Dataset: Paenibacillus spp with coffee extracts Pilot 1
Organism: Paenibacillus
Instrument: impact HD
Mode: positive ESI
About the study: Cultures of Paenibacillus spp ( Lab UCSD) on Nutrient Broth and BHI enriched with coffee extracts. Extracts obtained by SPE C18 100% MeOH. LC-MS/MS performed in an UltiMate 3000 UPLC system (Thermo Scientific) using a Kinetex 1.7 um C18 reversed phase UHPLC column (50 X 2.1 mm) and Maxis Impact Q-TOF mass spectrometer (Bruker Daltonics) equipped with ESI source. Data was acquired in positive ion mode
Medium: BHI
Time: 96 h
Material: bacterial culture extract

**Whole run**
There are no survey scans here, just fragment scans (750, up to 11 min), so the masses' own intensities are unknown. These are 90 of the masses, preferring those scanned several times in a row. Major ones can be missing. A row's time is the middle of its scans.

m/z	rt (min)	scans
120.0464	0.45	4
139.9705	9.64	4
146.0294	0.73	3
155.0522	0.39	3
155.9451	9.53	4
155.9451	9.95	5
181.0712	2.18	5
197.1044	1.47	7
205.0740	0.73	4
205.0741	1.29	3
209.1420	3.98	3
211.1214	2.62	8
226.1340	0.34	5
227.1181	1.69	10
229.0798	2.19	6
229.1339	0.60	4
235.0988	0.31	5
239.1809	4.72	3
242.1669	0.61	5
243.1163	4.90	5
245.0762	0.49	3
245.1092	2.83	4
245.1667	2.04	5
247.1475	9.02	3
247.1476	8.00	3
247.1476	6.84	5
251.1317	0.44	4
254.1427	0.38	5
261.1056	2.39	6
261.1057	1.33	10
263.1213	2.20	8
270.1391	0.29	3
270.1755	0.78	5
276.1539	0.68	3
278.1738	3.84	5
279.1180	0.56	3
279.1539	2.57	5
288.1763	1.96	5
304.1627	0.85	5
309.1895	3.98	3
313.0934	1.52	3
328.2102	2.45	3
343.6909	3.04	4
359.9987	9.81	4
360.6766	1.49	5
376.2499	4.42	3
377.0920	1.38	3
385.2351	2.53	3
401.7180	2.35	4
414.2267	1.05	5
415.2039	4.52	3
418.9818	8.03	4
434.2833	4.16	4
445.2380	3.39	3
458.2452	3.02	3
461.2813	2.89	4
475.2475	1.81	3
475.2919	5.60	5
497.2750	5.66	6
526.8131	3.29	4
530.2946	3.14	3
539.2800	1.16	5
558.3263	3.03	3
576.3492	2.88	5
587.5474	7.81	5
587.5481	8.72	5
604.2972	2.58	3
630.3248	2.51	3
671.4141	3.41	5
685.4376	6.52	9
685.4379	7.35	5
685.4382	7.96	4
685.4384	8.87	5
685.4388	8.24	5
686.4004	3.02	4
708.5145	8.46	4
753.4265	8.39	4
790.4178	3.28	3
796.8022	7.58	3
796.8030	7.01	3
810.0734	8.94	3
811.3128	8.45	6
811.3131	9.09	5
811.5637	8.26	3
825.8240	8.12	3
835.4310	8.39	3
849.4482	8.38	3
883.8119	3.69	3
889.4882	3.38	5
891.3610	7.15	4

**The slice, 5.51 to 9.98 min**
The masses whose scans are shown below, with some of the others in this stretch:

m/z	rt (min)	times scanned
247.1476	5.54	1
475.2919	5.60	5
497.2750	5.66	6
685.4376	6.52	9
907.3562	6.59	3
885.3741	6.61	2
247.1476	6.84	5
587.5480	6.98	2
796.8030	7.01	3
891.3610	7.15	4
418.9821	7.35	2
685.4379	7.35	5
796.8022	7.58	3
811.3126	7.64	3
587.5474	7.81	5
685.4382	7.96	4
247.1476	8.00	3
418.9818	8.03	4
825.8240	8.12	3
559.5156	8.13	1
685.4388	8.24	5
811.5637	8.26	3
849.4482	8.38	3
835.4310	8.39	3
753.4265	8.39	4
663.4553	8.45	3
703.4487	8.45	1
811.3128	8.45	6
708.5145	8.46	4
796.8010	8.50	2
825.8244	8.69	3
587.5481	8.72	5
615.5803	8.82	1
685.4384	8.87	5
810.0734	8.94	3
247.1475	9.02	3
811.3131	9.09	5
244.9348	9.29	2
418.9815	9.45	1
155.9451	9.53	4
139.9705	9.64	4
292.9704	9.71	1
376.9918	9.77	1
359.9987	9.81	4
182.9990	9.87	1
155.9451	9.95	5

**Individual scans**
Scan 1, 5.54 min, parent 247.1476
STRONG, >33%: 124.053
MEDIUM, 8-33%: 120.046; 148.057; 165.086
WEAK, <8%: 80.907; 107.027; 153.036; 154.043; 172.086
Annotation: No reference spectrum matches. Tentative formulas, best first: C11H23N2O2S+ 0.09.

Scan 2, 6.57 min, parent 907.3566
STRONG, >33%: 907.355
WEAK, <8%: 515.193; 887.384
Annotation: Best ion formula, uncertain: C42H60NaO20+. This scan alone may not settle the call. Confidence 0.70.

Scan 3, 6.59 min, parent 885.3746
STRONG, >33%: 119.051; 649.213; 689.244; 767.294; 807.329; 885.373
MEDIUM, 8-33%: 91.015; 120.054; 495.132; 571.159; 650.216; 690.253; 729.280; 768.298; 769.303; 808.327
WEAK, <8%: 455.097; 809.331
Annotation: Best ion formula, uncertain: C42H61O20+. Another ion of the same compound would help confirm this.

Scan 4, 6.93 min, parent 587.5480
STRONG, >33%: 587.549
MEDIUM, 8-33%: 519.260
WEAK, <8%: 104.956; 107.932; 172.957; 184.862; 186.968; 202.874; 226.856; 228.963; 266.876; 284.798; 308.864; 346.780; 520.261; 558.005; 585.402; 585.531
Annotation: Likely inorganic or metal-containing ion. This scan alone may not settle the call. Confidence 0.78.

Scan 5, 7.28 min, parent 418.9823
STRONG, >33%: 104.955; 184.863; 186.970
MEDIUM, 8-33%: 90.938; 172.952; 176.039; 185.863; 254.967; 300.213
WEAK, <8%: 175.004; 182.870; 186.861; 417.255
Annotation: Likely inorganic or metal-containing ion. Confidence 0.80.

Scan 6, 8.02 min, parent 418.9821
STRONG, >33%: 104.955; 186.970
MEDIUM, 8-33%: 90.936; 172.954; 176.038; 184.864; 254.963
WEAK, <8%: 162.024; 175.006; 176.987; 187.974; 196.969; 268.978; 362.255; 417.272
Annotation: Likely inorganic or metal-containing ion. Confidence 0.80.

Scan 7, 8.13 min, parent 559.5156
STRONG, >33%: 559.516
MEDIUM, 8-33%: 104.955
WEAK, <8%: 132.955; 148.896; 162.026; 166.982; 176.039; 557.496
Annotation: Likely inorganic or metal-containing ion. Confidence 0.65.

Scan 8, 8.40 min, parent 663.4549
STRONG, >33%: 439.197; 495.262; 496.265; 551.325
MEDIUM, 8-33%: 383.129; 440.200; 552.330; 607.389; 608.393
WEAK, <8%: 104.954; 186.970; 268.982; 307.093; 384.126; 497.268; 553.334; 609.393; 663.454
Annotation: Best ion formula, uncertain: C42H64O4P+. The call may need more than this one scan.

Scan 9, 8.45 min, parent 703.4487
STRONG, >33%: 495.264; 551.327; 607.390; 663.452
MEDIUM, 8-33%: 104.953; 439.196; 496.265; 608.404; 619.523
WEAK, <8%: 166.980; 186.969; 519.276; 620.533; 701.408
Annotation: Best ion formula, uncertain: C42H65NaO5P+. Confidence 0.87.

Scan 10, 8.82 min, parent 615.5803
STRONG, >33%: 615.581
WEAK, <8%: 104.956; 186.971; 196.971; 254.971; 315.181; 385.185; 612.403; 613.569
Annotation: Likely inorganic or metal-containing ion. Confidence 0.80.

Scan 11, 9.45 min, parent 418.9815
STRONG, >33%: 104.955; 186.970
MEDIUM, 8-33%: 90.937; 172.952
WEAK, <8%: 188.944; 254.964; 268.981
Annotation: Likely inorganic or metal-containing ion. Confidence 0.80.

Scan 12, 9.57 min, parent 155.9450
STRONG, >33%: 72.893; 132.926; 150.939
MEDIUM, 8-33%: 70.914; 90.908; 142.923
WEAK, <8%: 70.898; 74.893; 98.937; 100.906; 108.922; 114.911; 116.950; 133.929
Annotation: Likely inorganic or metal-containing ion. Confidence 0.80.

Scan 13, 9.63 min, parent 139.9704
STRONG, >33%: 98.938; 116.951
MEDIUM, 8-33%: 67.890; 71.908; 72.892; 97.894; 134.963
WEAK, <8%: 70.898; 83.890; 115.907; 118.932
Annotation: Likely inorganic or metal-containing ion. Confidence 0.80.

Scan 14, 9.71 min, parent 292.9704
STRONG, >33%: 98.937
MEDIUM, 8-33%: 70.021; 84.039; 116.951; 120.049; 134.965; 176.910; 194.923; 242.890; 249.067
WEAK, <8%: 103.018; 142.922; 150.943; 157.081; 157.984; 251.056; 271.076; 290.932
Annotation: Likely inorganic or metal-containing ion. This scan alone may not settle the call. Confidence 0.78.

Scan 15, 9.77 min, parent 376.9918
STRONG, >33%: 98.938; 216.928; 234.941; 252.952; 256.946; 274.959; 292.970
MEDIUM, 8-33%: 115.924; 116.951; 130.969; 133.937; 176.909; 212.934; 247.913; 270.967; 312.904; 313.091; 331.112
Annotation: Likely inorganic or metal-containing ion. Confidence 0.80.

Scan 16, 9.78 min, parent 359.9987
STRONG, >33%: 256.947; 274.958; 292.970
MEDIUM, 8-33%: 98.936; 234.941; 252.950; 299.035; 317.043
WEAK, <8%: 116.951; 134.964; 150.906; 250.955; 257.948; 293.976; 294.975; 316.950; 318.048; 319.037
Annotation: Likely inorganic or metal-containing ion. Confidence 0.80.

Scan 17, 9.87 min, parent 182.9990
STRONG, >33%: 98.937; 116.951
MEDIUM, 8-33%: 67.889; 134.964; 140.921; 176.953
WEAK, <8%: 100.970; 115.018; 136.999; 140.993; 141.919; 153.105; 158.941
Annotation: Likely inorganic or metal-containing ion. Confidence 0.80.

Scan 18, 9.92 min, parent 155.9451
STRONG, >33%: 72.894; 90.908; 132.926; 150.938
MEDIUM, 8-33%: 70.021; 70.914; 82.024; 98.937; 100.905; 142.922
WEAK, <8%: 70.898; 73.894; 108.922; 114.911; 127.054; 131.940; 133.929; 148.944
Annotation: Likely inorganic or metal-containing ion. Confidence 0.80.

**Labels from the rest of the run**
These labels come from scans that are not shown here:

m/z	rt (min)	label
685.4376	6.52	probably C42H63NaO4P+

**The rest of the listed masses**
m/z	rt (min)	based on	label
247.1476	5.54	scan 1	no label
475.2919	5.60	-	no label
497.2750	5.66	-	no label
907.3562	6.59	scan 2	tentatively C42H60NaO20+
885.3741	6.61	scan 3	tentatively C42H61O20+
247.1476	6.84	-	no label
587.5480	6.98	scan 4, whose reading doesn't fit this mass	no label
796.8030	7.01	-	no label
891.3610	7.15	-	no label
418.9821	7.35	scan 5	probably an inorganic or metal-containing ion
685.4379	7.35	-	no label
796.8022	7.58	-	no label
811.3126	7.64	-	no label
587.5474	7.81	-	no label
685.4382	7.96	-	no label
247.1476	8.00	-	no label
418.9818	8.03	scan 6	probably an inorganic or metal-containing ion
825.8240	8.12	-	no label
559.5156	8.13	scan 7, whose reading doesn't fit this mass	no label
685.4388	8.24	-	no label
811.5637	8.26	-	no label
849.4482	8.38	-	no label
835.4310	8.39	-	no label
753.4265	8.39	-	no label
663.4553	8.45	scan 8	tentatively C42H64O4P+
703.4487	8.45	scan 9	tentatively C42H65NaO5P+
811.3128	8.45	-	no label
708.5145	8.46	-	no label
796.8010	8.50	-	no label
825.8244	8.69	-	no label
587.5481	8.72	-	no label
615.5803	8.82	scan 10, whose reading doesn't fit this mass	no label
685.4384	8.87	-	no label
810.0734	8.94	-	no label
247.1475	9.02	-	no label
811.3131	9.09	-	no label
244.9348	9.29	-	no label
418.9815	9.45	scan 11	probably an inorganic or metal-containing ion
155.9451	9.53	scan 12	probably an inorganic or metal-containing ion
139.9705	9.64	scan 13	probably an inorganic or metal-containing ion
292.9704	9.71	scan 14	probably an inorganic or metal-containing ion
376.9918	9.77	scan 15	probably an inorganic or metal-containing ion
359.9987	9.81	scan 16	probably an inorganic or metal-containing ion
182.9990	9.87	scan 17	probably an inorganic or metal-containing ion
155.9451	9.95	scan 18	probably an inorganic or metal-containing ion